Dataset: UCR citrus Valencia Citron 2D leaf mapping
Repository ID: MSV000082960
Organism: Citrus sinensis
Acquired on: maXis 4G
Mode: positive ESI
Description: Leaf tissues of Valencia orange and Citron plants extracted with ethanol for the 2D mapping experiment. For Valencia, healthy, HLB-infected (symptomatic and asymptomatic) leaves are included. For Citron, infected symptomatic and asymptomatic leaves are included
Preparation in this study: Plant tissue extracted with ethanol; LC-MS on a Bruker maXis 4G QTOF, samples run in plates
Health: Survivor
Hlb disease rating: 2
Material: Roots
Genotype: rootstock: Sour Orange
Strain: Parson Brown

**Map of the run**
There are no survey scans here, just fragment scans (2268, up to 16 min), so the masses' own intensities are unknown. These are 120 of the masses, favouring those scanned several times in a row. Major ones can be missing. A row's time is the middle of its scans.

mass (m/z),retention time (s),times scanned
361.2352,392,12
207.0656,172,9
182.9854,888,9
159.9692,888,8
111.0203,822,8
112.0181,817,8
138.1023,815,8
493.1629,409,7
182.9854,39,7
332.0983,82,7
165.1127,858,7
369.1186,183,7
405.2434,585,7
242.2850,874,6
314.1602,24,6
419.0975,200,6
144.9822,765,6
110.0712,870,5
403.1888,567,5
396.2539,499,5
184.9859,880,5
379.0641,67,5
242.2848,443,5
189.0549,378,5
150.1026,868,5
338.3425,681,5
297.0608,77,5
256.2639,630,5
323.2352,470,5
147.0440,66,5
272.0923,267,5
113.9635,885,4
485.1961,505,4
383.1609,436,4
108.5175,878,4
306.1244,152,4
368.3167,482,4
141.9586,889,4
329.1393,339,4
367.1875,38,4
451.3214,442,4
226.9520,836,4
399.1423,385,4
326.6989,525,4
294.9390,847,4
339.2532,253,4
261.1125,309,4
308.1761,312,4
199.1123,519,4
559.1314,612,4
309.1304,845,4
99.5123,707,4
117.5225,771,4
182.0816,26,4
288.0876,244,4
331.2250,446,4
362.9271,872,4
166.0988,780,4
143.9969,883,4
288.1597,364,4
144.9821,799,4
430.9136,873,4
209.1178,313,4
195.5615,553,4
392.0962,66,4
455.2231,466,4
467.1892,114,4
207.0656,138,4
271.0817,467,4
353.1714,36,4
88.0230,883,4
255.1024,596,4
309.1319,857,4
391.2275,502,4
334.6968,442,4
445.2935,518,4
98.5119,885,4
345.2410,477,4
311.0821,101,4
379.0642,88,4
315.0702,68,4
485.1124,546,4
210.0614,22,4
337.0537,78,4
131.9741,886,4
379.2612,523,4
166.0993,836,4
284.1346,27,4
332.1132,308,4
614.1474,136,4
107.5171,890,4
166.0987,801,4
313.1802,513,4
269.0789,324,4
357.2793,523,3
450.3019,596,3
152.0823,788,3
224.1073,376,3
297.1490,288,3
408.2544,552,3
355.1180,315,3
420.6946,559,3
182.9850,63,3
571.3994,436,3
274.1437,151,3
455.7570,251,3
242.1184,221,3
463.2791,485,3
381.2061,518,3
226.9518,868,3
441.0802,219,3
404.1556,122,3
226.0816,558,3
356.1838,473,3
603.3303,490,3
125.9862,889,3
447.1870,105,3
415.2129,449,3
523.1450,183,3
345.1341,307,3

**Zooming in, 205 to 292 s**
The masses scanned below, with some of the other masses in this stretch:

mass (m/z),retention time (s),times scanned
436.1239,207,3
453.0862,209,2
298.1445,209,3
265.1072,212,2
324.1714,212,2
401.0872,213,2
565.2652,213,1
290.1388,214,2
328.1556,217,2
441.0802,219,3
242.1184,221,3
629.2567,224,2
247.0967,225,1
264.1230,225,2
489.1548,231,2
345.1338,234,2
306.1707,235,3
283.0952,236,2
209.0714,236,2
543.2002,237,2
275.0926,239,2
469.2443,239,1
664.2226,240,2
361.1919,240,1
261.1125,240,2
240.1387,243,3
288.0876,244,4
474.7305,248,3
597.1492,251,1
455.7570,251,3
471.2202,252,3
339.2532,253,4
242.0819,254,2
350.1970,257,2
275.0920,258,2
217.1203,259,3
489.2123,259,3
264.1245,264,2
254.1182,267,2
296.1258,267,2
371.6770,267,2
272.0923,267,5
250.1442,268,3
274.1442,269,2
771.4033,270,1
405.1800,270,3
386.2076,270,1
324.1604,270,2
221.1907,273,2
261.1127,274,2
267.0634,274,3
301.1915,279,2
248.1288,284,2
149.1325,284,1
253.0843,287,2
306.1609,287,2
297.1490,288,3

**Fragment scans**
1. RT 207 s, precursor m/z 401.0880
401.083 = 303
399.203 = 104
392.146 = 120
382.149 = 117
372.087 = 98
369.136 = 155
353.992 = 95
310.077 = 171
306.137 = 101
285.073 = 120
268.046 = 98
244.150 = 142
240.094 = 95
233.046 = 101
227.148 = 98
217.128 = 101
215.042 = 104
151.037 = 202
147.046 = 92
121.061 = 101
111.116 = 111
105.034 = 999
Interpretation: Best ion formula, uncertain: C20H17O9+. This ion alone may not settle the call.

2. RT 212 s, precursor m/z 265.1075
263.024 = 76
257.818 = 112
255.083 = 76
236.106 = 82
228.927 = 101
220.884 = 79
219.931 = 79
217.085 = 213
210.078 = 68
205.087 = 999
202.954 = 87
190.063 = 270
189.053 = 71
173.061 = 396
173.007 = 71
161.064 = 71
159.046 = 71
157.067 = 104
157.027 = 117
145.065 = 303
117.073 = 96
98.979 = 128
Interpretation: The ion is C14H17O5+.

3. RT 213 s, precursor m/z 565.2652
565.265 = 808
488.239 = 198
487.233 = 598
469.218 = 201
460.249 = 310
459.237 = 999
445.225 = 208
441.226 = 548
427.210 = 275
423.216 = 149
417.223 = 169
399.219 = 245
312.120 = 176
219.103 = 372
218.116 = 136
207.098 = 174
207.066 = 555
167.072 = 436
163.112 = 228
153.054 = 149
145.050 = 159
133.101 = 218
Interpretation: The ion is C29H41O11+. Estimated probability 0.94.
Assigned peaks: 565.265 precursor; 487.233 C27H35O8+ (loss of C2H6O3); 459.237 C26H35O7+ (loss of C3H6O4); 441.226 C26H33O6+ (loss of C3H8O5); 427.210 C25H31O6+ (loss of C4H10O5); 423.216 C26H31O5+; 312.120 C15H20O7+•; 207.066 C11H11O4+; 163.112 C11H15O+; 153.054 C8H9O3+; 145.050 C6H9O4+; 133.101 C10H13+

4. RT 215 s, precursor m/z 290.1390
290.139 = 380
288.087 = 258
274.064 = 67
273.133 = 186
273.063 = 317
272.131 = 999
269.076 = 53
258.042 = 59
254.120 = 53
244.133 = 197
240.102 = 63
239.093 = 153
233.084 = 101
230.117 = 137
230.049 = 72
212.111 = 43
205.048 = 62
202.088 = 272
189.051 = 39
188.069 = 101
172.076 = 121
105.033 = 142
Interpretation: The ion is C16H20NO4+. This scan alone may not settle the call.

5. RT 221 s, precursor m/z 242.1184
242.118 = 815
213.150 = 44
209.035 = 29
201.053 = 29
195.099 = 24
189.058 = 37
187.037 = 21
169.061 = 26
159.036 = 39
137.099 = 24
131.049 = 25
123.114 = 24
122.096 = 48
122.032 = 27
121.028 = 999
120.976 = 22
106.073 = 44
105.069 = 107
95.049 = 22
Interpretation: The ion is C15H16NO2+. Estimated probability 1.00.
Assigned peaks: 242.118 precursor; 122.096 C8H12N+ (loss of C7H4O2); 121.028 C7H5O2+ (loss of C8H11N); 105.069 C8H9+ (loss of C7H7NO2)

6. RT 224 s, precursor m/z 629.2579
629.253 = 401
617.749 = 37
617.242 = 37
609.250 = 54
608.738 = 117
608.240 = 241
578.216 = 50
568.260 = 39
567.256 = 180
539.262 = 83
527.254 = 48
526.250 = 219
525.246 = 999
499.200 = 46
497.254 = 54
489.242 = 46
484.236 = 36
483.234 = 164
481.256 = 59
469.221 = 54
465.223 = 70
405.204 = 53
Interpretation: Ion C31H42NaO12+, likely [M+Na]+ of C31H42O12; structure open. Estimated probability 0.92.
Assigned peaks: 629.253 precursor; 567.256 C30H40NaO9+ (loss of CH2O3); 525.246 C28H38NaO8+ (loss of C3H4O4); 497.254 C29H37O7+ (loss of C2H5NaO5); 483.234 C26H36NaO7+ (loss of C5H6O5); 481.256 C27H38NaO6+ (loss of C4H4O6); 465.223 C26H34NaO6+ (loss of C5H8O6); 405.204 C24H30NaO4+

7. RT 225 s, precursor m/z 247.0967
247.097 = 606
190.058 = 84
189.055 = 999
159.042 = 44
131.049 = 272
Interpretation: Tentatively 7-methoxy-8-(3-oxobutyl)chromen-2-one, COc1ccc2ccc(=O)oc2c1CCC(C)=O or a related isomer (C14H14O4, [M+H]+). Estimated probability 0.51. Class: Coumarins and derivatives.
Ranked candidates for C14H14O4 [M+H]+: 7-methoxy-8-(3-oxobutyl)chromen-2-one, COc1ccc2ccc(=O)oc2c1CCC(C)=O (42%); none of these (58%)
Assigned peaks: 247.097 precursor; 189.055 C11H9O3+ (loss of C3H6O); 131.049 C9H7O+ (loss of C5H8O3)

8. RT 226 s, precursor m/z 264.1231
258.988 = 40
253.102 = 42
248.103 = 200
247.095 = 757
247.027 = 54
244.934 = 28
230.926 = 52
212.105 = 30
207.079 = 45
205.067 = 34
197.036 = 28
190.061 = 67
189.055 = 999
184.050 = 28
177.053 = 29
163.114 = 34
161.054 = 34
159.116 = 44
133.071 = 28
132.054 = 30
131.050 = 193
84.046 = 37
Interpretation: Comes out with scan 7, and together they fit one molecule, C14H14O4, as [M+H]+ there and [M+NH4]+ here. That would make the ion C14H18NO4+.
Assigned peaks: 247.095 C14H15O4+ (loss of NH3); 189.055 C11H9O3+ (loss of C3H9NO); 159.116 C12H15+ (loss of C2H3NO4); 131.050 C9H7O+ (loss of C5H11NO3)

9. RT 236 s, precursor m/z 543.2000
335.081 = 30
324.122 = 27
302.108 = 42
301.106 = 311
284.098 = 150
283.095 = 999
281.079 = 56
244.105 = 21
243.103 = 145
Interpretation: The ion is C30H32NaO8+. Estimated probability 0.94.
Assigned peaks: 301.106 C17H17O5+; 283.095 C15H16NaO4+; 281.079 C15H14NaO4+

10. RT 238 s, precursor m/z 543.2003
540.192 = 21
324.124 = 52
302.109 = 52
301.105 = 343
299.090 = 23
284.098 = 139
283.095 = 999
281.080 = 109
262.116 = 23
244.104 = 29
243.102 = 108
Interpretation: The ion is C30H32NaO8+. Estimated probability 0.94.
Assigned peaks: 301.105 C15H18NaO5+; 283.095 C17H15O4+; 281.080 C17H13O4+; 243.102 C15H15O3+

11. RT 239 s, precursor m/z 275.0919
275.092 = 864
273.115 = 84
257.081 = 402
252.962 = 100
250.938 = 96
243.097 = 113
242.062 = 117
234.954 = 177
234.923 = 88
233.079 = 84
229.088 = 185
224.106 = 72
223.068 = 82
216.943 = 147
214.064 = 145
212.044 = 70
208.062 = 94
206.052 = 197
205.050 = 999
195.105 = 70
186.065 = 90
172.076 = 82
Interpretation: The ion is C15H15O5+. Estimated probability 0.99.
Assigned peaks: 275.092 precursor; 257.081 C15H13O4+ (loss of H2O); 205.050 C11H9O4+ (loss of C4H6O)

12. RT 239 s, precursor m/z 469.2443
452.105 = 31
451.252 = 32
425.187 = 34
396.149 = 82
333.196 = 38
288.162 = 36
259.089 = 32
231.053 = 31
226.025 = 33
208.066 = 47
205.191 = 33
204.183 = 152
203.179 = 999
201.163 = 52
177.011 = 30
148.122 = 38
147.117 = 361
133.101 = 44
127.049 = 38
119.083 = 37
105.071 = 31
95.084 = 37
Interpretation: The ion is C24H37O9+. Estimated probability 0.91. Class: Prenol lipids.
Assigned peaks: 203.179 C15H23+; 201.163 C15H21+; 147.117 C11H15+; 133.101 C10H13+

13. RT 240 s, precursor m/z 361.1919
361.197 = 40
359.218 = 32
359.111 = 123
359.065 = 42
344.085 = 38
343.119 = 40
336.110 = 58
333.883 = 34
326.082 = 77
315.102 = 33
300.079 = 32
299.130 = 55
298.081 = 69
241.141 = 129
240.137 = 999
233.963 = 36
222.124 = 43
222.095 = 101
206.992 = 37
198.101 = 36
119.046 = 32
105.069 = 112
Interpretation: Best ion formula, uncertain: C23H25N2O2+. Estimated probability 0.69.
Assigned peaks: 240.137 C16H18NO+ (loss of C7H7NO); 105.069 C8H9+

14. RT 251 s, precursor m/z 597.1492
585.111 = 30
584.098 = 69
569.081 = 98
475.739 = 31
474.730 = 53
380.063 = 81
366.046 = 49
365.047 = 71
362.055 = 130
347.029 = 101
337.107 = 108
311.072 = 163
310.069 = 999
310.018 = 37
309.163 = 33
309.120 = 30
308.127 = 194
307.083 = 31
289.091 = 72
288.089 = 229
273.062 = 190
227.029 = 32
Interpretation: The ion is C30H26N2NaO10+. Estimated probability 0.96.
Assigned peaks: 366.046 C15H12NO10+; 365.047 C14H14NaO10+; 337.107 C20H17O5+; 310.069 C15H13NNaO5+; 308.127 C19H18NO3+; 288.089 C18H12N2O2+•

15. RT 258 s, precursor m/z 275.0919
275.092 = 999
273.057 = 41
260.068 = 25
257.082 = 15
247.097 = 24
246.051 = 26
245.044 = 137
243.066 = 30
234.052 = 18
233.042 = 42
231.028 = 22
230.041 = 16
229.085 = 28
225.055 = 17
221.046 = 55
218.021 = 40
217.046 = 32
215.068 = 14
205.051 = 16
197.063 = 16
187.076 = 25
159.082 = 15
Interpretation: Ion C15H15O5+, likely [M+H]+ of C15H14O5; structure open. Estimated probability 0.94. Class: Coumarins and derivatives.
Assigned peaks: 275.092 precursor; 260.068 C14H12O5+•; 247.097 C14H15O4+ (loss of CO); 246.051 C13H10O5+•; 245.044 C13H9O5+ (loss of C2H6); 243.066 C14H11O4+ (loss of CH4O); 234.052 C12H10O5+•; 231.028 C12H7O5+ (loss of C3H8); 229.085 C14H13O3+ (loss of CH2O2); 225.055 C14H9O3+; 218.021 C11H6O5+•; 187.076 C12H11O2+ (loss of C3H4O3)

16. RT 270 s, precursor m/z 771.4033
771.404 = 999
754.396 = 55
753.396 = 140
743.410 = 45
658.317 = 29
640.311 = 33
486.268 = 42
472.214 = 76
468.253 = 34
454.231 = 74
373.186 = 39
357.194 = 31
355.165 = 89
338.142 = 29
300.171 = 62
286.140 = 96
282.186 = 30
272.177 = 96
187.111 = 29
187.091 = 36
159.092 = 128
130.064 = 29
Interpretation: Small ions: 159.092 C10H11N2+. Commonly read as 159.092 (tryptophan immonium), though other structures fit. No confident formula. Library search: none.

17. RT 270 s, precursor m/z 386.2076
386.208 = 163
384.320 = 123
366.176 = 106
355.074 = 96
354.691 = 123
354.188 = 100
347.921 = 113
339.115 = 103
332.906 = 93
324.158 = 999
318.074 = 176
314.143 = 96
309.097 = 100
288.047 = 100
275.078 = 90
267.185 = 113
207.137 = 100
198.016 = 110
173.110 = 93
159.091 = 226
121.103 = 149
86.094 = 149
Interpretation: Best ion formula, uncertain: C21H28N3O4+. Estimated probability 0.58.
Assigned peaks: 386.208 precursor; 324.158 C20H22NO3+ (loss of CH6N2O); 267.185 C18H23N2+ (loss of C3H5NO4); 159.091 C10H11N2+

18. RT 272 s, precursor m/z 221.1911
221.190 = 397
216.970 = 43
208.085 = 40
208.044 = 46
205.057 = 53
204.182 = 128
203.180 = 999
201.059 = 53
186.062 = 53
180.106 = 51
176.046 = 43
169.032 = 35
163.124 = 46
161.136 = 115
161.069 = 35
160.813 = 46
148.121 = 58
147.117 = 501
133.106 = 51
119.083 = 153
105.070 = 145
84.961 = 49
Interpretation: The ion is C15H25O+. Estimated probability 0.98.
Assigned peaks: 221.190 precursor; 203.180 C15H23+ (loss of H2O); 147.117 C11H15+ (loss of C4H10O); 105.070 C8H9+ (loss of C7H16O)

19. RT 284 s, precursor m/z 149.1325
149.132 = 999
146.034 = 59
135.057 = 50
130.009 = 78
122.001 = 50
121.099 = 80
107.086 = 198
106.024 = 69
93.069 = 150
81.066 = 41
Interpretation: The ion is C11H17+. This scan alone may not settle the call.

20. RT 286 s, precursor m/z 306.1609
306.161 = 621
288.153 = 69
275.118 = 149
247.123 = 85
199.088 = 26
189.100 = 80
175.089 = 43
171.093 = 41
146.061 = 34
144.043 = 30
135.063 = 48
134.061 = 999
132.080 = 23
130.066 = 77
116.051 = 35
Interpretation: Best ion formula, uncertain: C19H20N3O+. This scan alone may not settle the call. Estimated probability 0.74.
Ranked candidates for C19H19N3O [M+H]+: Goshuyuamide I, CNc1ccccc1C(=O)N1CCc2c([nH]c3ccccc23)C1 (12%); CN1c2ccccc2C(=O)N2CCC3c4ccccc4NC3C21 (10%); none of these (78%)
Assigned peaks: 275.118 C18H15N2O+ (loss of CH5N); 247.123 C17H15N2+ (loss of C2H5NO); 134.061 C8H8NO+ (loss of C11H12N2); 130.066 C9H8N+ (loss of C10H12N2O)

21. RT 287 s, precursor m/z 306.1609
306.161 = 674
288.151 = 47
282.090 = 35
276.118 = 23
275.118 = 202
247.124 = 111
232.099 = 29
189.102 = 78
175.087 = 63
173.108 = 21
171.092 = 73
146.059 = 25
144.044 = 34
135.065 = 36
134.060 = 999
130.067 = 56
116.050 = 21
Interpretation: Ion C19H20N3O+, likely [M+H]+ of C19H19N3O; structure open. Estimated probability 1.00.
Assigned peaks: 306.161 precursor; 275.118 C18H15N2O+ (loss of CH5N); 247.124 C17H15N2+ (loss of C2H5NO); 189.102 C11H13N2O+ (loss of C8H7N); 175.087 C10H11N2O+ (loss of C9H9N); 171.092 C11H11N2+ (loss of C8H9NO); 134.060 C8H8NO+ (loss of C11H12N2)

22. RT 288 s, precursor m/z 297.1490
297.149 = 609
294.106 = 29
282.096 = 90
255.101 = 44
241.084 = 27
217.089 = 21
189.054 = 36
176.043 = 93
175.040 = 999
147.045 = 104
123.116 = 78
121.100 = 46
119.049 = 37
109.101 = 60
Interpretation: The ion is C19H21O3+. Estimated probability 1.00.
Assigned peaks: 297.149 precursor; 255.101 C16H15O3+ (loss of C3H6); 175.040 C10H7O3+ (loss of C9H14); 123.116 C9H15+ (loss of C10H6O3); 121.100 C9H13+ (loss of C10H8O3); 109.101 C8H13+ (loss of C11H8O3)

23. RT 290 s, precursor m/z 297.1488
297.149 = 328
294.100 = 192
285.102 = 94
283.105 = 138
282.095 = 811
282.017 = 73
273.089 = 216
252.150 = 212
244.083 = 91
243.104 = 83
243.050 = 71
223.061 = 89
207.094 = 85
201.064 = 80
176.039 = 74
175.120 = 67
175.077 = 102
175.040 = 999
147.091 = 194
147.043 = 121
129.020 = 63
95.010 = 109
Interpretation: Best ion formula, uncertain: C19H21O3+.

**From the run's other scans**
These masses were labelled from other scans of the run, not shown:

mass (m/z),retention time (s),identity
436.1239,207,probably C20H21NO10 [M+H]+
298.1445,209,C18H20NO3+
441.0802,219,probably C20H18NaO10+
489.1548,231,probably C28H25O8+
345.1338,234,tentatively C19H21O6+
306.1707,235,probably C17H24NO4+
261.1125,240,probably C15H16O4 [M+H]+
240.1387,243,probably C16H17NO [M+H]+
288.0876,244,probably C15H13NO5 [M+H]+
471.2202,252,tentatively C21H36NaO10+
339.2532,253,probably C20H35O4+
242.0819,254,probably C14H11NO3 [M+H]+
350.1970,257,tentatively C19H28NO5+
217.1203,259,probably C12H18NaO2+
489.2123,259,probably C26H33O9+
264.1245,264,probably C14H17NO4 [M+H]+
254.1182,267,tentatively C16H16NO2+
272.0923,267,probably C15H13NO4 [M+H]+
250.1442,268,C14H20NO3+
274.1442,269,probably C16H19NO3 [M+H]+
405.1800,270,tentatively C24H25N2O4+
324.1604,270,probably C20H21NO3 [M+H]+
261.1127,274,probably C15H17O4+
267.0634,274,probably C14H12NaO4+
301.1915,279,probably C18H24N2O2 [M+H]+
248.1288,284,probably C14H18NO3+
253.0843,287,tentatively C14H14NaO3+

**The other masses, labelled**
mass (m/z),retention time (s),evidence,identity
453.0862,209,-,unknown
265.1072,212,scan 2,probably C14H17O5+
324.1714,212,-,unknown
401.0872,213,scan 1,tentatively C20H17O9+
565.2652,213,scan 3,C29H41O11+
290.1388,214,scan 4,probably C16H20NO4+
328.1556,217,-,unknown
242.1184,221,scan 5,C15H16NO2+
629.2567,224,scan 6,probably C31H42O12 [M+Na]+
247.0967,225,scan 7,"tentatively 7-methoxy-8-(3-oxobutyl)chromen-2-one or an isomer, C14H14O4 [M+H]+"
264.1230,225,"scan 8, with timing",probably [M+NH4]+ of the molecule that gives 247.0967 (tentatively 7-methoxy-8-(3-oxobutyl)chromen-2-one or an isomer)
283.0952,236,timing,probably [M+Na]+ of the molecule that gives 261.1125 (C15H16O4)
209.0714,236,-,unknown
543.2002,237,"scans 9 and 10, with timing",probably [2M+Na]+ of the molecule that gives 261.1125 (C15H16O4)
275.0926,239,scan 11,C15H15O5+
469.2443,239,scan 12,C24H37O9+
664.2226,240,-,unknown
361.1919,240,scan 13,tentatively C23H25N2O2+
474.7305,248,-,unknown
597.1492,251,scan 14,C30H26N2NaO10+
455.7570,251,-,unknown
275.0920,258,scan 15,probably C15H14O5 [M+H]+
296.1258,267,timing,probably [M+Na]+ of the molecule that gives 274.1442 (C16H19NO3)
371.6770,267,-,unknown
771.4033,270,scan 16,unknown
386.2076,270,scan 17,tentatively C21H28N3O4+
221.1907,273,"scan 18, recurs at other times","C15H25O+ (perhaps background, or a peak's tail)"
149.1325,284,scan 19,probably C11H17+
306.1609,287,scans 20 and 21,probably C19H19N3O [M+H]+
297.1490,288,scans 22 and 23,C19H21O3+

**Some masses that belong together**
- At 225 s, 2 masses probably come from one molecule, tentatively 7-methoxy-8-(3-oxobutyl)chromen-2-one or an isomer (C14H14O4): 247.0967 [M+H]+ and 264.1230 [M+NH4]+.
- At 240 s, 3 masses probably come from one molecule, C15H16O4: 261.1125 [M+H]+, 283.0952 [M+Na]+ and 543.2002 [2M+Na]+.
- At 269 s, 2 masses probably come from one molecule, C16H19NO3: 274.1442 [M+H]+ and 296.1258 [M+Na]+.